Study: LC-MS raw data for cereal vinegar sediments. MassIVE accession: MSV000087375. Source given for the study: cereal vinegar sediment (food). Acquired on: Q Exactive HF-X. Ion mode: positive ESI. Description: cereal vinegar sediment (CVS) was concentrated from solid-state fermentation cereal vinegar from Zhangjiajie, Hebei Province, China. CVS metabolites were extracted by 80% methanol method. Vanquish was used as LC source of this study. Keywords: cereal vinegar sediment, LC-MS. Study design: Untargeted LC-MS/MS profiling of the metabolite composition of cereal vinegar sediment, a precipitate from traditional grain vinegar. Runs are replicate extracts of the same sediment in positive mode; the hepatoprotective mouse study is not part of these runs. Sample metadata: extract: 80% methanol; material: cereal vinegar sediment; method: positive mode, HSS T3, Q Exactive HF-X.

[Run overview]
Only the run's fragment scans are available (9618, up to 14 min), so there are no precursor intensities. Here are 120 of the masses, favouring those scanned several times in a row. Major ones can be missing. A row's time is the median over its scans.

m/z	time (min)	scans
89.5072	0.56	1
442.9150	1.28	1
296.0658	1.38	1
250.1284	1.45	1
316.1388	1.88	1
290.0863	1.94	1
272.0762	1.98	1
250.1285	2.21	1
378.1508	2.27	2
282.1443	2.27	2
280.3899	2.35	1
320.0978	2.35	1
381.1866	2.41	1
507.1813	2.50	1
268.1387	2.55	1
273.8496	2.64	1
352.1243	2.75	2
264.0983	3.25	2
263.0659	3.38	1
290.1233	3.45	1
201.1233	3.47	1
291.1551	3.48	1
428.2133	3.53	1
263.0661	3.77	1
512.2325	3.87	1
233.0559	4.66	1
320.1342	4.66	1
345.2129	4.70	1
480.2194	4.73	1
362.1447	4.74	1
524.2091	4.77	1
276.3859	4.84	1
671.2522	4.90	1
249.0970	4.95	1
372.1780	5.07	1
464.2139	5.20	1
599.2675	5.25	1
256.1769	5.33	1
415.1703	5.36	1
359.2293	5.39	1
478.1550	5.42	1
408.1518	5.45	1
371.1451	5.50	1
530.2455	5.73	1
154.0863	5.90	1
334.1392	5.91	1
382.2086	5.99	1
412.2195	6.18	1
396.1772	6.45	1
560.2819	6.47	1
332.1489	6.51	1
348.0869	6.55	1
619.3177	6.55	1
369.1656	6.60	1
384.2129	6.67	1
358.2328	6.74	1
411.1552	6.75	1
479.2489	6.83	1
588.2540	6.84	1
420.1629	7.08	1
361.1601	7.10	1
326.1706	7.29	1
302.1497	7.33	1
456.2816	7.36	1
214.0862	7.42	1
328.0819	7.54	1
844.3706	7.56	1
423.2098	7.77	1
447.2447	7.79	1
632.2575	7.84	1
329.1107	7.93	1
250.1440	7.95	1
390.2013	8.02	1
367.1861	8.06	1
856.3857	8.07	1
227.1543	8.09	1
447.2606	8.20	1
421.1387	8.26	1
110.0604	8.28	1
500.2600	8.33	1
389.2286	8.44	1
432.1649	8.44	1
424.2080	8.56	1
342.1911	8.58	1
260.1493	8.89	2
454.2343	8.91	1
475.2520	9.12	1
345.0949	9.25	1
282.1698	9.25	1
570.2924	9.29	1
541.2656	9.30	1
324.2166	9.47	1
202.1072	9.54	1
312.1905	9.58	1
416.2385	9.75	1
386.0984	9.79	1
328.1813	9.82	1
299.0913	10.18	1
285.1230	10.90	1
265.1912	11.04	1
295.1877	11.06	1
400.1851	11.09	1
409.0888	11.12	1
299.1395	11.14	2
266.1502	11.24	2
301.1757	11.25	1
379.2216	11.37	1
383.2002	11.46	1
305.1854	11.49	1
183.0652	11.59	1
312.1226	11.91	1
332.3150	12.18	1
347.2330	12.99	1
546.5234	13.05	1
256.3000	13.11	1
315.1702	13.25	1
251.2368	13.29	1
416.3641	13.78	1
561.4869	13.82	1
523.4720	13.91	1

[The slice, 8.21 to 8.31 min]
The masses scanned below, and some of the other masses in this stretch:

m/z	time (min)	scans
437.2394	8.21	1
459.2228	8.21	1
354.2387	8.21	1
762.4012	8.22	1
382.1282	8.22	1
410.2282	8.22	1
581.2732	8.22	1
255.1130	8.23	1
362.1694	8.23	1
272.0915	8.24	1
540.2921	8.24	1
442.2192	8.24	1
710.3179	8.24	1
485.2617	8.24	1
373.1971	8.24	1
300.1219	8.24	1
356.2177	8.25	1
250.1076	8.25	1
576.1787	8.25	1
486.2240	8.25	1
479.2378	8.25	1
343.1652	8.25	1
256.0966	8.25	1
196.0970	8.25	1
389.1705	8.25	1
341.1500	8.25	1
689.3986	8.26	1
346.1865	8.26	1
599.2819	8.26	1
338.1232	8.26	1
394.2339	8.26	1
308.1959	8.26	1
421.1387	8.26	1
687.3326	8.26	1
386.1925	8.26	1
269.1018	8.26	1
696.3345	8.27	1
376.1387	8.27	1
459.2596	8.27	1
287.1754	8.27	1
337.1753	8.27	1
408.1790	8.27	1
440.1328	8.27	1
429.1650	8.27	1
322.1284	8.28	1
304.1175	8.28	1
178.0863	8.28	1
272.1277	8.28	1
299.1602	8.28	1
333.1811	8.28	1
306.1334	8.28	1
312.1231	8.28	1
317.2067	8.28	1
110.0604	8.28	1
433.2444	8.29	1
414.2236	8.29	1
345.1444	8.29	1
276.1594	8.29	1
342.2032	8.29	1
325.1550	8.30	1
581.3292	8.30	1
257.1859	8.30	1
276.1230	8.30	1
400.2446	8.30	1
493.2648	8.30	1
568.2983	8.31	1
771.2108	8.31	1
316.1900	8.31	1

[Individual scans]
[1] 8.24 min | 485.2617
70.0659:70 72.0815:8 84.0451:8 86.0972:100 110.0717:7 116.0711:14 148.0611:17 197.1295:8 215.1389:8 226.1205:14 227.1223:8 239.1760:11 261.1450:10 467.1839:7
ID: By mass alone: 148.0611 C5H10NO4+, 116.0711 C5H10NO2+, 86.0972 C5H12N+, 84.0451 C4H6NO+, 70.0659 C4H8N+. Possible markers: 86.0972 (leucine or isoleucine immonium), 70.0659 (proline immonium).

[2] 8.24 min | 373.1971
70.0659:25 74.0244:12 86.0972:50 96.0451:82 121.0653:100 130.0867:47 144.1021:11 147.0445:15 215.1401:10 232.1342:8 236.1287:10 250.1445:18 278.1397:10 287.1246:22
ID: Best ion formula, uncertain: C17H29N2O7+. A better scan would help confirm this. Confidence 0.64.

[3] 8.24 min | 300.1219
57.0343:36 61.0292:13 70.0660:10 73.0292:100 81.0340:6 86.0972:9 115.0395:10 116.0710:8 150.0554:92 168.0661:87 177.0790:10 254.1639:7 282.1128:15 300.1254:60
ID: Candidate ion formulas, none certain: C17H18NO4+ 0.81. The first would be C17H17NO4 as [M+H]+. If C17H18NO4+: peaks explained: 282.1128 C17H16NO3+, 168.0661 C8H10NO3+, 150.0554 C8H8NO2+, 73.0292 C3H5O2+, 61.0292 C2H5O2+, 57.0343 C3H5O+. Mass differences fit H2O to 282.1128.

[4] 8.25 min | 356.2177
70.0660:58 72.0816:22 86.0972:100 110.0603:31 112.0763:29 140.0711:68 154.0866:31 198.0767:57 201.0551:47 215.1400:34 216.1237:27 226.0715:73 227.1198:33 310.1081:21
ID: Likely formula C17H29N3O5 ([M+H]+, ion C17H30N3O5+). Confidence 0.82.

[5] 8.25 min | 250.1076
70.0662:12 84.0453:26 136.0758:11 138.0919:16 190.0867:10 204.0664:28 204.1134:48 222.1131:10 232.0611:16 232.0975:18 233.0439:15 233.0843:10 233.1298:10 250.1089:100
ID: Best ion formula, uncertain: C13H16NO4+. A better scan would help confirm this. Confidence 0.85.

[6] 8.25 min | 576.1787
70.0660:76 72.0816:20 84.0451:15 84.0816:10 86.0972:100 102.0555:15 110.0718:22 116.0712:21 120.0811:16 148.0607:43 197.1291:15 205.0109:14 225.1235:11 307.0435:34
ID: By mass alone: 116.0712 C5H10NO2+, 110.0718 C5H8N3+, 86.0972 C5H12N+, 72.0816 C4H10N+, 70.0660 C4H8N+. Possible markers: 110.0718 (histidine immonium), 86.0972 (leucine or isoleucine immonium), 70.0660 (proline immonium).

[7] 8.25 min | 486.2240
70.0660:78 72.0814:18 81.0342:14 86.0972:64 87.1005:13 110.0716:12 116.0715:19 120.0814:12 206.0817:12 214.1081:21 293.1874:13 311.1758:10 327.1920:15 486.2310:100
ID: Candidate ion formulas, none certain: C25H32N3O7+ 0.09. By mass alone: 116.0715 C5H10NO2+, 86.0972 C5H12N+, 81.0342 C5H5O+, 72.0814 C4H10N+, 70.0660 C4H8N+. Possible markers: 86.0972 (leucine or isoleucine immonium), 70.0660 (proline immonium).

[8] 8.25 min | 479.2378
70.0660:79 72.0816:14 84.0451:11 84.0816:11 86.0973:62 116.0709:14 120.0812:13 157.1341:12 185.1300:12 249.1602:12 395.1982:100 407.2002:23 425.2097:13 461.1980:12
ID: Candidate ion formulas, none certain: C24H35N2O8+ 0.17. By mass alone: 120.0812 C8H10N+, 116.0709 C5H10NO2+, 86.0973 C5H12N+, 72.0816 C4H10N+, 70.0660 C4H8N+. Possible markers: 86.0973 (leucine or isoleucine immonium), 70.0660 (proline immonium).

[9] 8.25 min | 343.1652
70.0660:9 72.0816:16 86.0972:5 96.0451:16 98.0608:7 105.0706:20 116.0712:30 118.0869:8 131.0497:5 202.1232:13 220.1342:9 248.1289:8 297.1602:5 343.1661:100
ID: The ion is C19H23N2O4+. Confidence 0.95.

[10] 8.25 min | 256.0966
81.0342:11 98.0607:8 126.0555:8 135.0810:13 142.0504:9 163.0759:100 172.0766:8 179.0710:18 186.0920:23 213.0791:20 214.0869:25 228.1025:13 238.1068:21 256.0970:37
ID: The ion is C15H14NO3+. Confidence 0.99.

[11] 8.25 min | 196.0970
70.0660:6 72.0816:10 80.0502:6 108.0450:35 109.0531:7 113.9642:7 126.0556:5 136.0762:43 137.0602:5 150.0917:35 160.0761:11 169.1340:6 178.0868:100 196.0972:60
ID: Assigned product ions: 178.0868 C10H12NO2+, 150.0917 C9H12NO+, 136.0762 C8H10NO+. The ion is C10H14NO3+. Confidence 1.00.

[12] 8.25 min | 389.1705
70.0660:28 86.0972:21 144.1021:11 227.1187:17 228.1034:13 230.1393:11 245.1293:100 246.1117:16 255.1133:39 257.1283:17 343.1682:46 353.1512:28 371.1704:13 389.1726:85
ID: Peaks explained: 353.1512 C20H21N2O4+, 343.1682 C19H23N2O4+, 255.1133 C15H15N2O2+, 245.1293 C14H17N2O2+, 86.0972 C5H12N+, 70.0660 C4H8N+. Level 4: C20H24N2O6 | [M+H]+.

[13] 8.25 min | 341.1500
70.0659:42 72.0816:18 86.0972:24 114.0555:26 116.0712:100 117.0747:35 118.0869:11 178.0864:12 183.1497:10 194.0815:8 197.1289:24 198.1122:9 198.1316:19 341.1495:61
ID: Likely formula C19H20N2O4 ([M+H]+, ion C19H21N2O4+). A better scan would help confirm this. Confidence 0.74.

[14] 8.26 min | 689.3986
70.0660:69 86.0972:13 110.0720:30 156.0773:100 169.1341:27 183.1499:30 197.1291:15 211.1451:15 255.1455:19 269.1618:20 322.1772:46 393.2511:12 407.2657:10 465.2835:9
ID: By mass alone: 169.1341 C9H17N2O+, 156.0773 C6H10N3O2+, 110.0720 C5H8N3+, 86.0972 C5H12N+, 70.0660 C4H8N+. Possible markers: 110.0720 (histidine immonium), 70.0660 (proline immonium).

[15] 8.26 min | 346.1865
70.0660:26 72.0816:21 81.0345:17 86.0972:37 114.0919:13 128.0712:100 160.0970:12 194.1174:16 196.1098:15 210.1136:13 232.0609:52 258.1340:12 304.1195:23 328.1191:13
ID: By mass alone: 128.0712 C6H10NO2+, 86.0972 C5H12N+, 81.0345 C5H5O+, 72.0816 C4H10N+, 70.0660 C4H8N+. Possible markers: 86.0972 (leucine or isoleucine immonium), 70.0660 (proline immonium).

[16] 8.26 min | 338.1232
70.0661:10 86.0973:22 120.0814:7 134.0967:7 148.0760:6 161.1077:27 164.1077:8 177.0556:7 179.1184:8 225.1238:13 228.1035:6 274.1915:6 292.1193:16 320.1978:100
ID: Assigned product ions: 292.1193 C15H18NO5+, 177.0556 C10H9O3+, 164.1077 C10H14NO+, 134.0967 C9H12N+, 86.0973 C5H12N+, 70.0661 C4H8N+. Likely formula C16H19NO7 ([M+H]+, ion C16H20NO7+). Much of the strong signal is not assigned to this ion.

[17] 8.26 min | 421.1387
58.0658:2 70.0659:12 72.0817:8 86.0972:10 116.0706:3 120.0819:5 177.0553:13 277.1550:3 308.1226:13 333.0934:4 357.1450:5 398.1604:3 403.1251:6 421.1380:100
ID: Candidate ion formulas, none certain: C15H25N4O8S+ 0.18. By mass alone: 120.0819 C8H10N+, 116.0706 C5H10NO2+, 86.0972 C5H12N+, 72.0817 C4H10N+, 70.0659 C4H8N+. Possible markers: 120.0819 (phenylalanine immonium), 86.0972 (leucine or isoleucine immonium), 70.0659 (proline immonium).

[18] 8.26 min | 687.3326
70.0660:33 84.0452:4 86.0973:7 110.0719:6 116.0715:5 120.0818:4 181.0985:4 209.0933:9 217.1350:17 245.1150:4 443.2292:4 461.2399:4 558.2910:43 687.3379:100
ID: Best ion formula, uncertain: C31H48N6NaO10+. This ion alone may not settle the call. Confidence 0.61.

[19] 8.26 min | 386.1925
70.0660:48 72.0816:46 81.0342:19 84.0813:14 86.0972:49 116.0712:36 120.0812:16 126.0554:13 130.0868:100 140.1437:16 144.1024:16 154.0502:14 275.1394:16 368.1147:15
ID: Best ion formula, uncertain: C17H28N3O7+. Confidence 0.56.

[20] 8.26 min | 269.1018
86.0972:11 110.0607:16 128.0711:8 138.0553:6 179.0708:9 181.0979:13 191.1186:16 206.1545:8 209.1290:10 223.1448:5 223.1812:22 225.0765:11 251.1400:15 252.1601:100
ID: By mass alone: 138.0553 C7H8NO2+, 128.0711 C6H10NO2+, 110.0607 C6H8NO+, 86.0972 C5H12N+.

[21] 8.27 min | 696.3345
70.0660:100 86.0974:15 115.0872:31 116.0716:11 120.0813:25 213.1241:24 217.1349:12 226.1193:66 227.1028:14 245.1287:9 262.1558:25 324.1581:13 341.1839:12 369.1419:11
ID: By mass alone: 120.0813 C8H10N+, 116.0716 C5H10NO2+, 115.0872 C5H11N2O+, 86.0974 C5H12N+, 70.0660 C4H8N+. Possible markers: 120.0813 (phenylalanine immonium), 86.0974 (leucine or isoleucine immonium), 70.0660 (proline immonium).

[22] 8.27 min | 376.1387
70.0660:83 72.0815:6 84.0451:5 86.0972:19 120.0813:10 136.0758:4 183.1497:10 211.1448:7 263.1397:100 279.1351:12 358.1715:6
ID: By mass alone: 120.0813 C8H10N+, 86.0972 C5H12N+, 72.0815 C4H10N+, 70.0660 C4H8N+. Possible markers: 86.0972 (leucine or isoleucine immonium), 70.0660 (proline immonium).

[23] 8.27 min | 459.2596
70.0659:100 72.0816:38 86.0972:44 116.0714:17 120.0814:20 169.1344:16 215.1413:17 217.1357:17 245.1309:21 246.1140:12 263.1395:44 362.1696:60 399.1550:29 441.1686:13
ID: Likely formula C24H34N4O5 ([M+H]+, ion C24H35N4O5+). Confidence 0.73.

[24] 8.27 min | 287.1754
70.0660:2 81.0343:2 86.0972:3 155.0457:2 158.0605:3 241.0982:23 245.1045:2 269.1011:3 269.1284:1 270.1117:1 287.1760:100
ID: By mass alone: 86.0972 C5H12N+, 81.0343 C5H5O+, 70.0660 C4H8N+.

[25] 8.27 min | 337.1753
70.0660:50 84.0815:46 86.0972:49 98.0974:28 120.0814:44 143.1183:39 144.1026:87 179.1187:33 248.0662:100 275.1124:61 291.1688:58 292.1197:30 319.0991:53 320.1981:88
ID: Best ion formula, uncertain: C17H25N2O5+. May be an in-source fragment.

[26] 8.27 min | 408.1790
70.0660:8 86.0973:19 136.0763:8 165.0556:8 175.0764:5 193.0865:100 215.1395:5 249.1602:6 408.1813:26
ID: Peaks explained: 193.0865 C11H13O3+, 86.0973 C5H12N+, 70.0660 C4H8N+. Best ion formula, uncertain: C24H26NO5+. Confidence 0.53.

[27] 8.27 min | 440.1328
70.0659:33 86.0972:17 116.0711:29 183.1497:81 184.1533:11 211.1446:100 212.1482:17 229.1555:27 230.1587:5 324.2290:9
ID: Candidate ion formulas, none certain: C15H26N3O10S+ 0.67. The first would be C15H25N3O10S as [M+H]+. By mass alone: 116.0711 C5H10NO2+, 86.0972 C5H12N+, 70.0659 C4H8N+. Possible markers: 86.0972 (leucine or isoleucine immonium), 70.0659 (proline immonium).

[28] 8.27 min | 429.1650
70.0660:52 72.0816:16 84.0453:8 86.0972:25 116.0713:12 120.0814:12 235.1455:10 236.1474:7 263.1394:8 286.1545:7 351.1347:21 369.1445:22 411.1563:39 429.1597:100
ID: Mass differences fit H2O to 411.1563, C2H4O2 to 369.1445. By mass alone: 120.0814 C8H10N+, 116.0713 C5H10NO2+, 86.0972 C5H12N+, 72.0816 C4H10N+, 70.0660 C4H8N+. Possible markers: 120.0814 (phenylalanine immonium), 86.0972 (leucine or isoleucine immonium), 70.0660 (proline immonium).

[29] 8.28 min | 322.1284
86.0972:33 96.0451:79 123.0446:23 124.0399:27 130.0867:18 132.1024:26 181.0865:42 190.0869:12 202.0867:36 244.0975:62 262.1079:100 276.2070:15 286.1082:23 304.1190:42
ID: Likely formula C16H19NO6 ([M+H]+, ion C16H20NO6+). Confidence 0.86.

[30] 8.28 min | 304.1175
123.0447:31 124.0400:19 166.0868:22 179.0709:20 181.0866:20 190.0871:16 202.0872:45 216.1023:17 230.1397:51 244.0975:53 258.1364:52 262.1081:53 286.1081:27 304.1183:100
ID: Best ion formula, uncertain: C16H18NO5+. Confidence 0.84.

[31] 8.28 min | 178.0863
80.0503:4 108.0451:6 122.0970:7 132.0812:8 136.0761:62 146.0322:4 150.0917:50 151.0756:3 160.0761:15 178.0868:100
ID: The ion is C10H12NO2+. Confidence 0.99.

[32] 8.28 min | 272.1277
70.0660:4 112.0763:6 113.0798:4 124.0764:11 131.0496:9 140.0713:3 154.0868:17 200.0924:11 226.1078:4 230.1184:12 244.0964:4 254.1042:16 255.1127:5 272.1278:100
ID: Best ion formula, uncertain: C16H18NO3+. Confidence 0.82.

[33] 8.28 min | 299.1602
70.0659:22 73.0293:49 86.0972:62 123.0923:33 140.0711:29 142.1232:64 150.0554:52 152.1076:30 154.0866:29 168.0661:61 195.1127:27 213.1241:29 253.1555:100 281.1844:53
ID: Likely formula C14H22N2O5 ([M+H]+, ion C14H23N2O5+). Confidence 0.88.

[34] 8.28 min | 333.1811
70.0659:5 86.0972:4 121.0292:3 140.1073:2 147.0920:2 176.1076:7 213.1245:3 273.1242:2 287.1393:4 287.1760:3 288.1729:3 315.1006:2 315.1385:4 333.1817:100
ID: Best ion formula, uncertain: C18H25N2O4+. Confidence 0.85.
Possible structures for C18H21NO4 [M+NH4]+ (probability):
Cephalotaxine, COC1=CC23CCCN2CCc2cc4c(cc2C3C1O)OCO4 (0.07)
Homolycorine, COc1cc2c(cc1OC)C1C(CC=C3CCN(C)C31)OC2=O (0.05)
something else (0.88)

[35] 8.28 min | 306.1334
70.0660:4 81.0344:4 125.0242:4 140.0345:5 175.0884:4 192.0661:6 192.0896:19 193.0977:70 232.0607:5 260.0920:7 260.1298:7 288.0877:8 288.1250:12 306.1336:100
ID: Likely formula C16H19NO5 ([M+H]+, ion C16H20NO5+).

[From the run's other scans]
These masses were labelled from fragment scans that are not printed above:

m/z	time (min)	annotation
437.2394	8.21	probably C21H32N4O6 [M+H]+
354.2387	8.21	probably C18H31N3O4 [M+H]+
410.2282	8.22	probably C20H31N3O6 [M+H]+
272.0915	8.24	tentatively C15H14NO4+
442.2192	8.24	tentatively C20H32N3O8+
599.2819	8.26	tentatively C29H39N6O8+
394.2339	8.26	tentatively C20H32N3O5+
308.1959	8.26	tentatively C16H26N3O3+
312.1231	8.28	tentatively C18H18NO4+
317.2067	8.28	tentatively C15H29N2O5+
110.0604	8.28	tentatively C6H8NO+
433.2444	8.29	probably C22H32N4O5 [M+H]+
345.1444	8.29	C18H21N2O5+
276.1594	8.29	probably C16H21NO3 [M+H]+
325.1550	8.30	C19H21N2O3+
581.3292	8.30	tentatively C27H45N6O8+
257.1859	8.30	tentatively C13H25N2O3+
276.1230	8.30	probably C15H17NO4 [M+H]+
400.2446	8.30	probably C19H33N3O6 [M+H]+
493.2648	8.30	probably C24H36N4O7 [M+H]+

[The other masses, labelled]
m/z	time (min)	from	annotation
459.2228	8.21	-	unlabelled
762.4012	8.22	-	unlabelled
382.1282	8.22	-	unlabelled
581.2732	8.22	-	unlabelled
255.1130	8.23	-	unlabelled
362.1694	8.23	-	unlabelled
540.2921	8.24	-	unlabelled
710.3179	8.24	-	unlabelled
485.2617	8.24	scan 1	unlabelled
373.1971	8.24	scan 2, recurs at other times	tentatively C17H29N2O7+ (perhaps background, or a peak's tail)
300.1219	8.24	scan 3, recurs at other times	unlabelled (perhaps background, or a peak's tail)
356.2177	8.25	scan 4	probably C17H29N3O5 [M+H]+
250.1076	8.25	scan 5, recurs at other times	tentatively C13H16NO4+ (perhaps background, or a peak's tail)
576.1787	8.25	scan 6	unlabelled
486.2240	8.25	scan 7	unlabelled
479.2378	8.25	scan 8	unlabelled
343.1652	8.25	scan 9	C19H23N2O4+
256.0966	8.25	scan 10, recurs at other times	C15H14NO3+ (perhaps background, or a peak's tail)
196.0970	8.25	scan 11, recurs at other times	C10H14NO3+ (perhaps background, or a peak's tail)
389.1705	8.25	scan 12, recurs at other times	probably C20H24N2O6 [M+H]+ (perhaps background, or a peak's tail)
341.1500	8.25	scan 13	probably C19H20N2O4 [M+H]+
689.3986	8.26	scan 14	unlabelled
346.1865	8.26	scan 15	unlabelled
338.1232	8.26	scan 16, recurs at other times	probably C16H19NO7 [M+H]+ (the spectrum may be mixed) (perhaps background, or a peak's tail)
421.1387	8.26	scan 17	unlabelled
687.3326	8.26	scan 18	tentatively C31H48N6NaO10+
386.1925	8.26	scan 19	tentatively C17H28N3O7+
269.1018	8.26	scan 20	unlabelled
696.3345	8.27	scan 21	unlabelled
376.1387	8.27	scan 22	unlabelled
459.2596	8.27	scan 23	probably C24H34N4O5 [M+H]+
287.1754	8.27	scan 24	unlabelled
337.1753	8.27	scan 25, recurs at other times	tentatively C17H25N2O5+ (perhaps background, or a peak's tail)
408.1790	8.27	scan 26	tentatively C24H26NO5+
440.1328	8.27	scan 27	unlabelled
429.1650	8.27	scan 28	unlabelled
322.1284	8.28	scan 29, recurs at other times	probably C16H19NO6 [M+H]+ (perhaps background, or a peak's tail)
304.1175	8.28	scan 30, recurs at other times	tentatively C16H18NO5+ (perhaps background, or a peak's tail)
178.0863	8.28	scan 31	C10H12NO2+
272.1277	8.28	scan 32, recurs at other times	tentatively C16H18NO3+ (perhaps background, or a peak's tail)
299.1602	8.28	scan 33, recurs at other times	probably C14H22N2O5 [M+H]+ (perhaps background, or a peak's tail)
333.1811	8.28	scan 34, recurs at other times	tentatively C18H25N2O4+ (perhaps background, or a peak's tail)
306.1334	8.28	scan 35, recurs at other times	probably C16H19NO5 [M+H]+ (perhaps background, or a peak's tail)
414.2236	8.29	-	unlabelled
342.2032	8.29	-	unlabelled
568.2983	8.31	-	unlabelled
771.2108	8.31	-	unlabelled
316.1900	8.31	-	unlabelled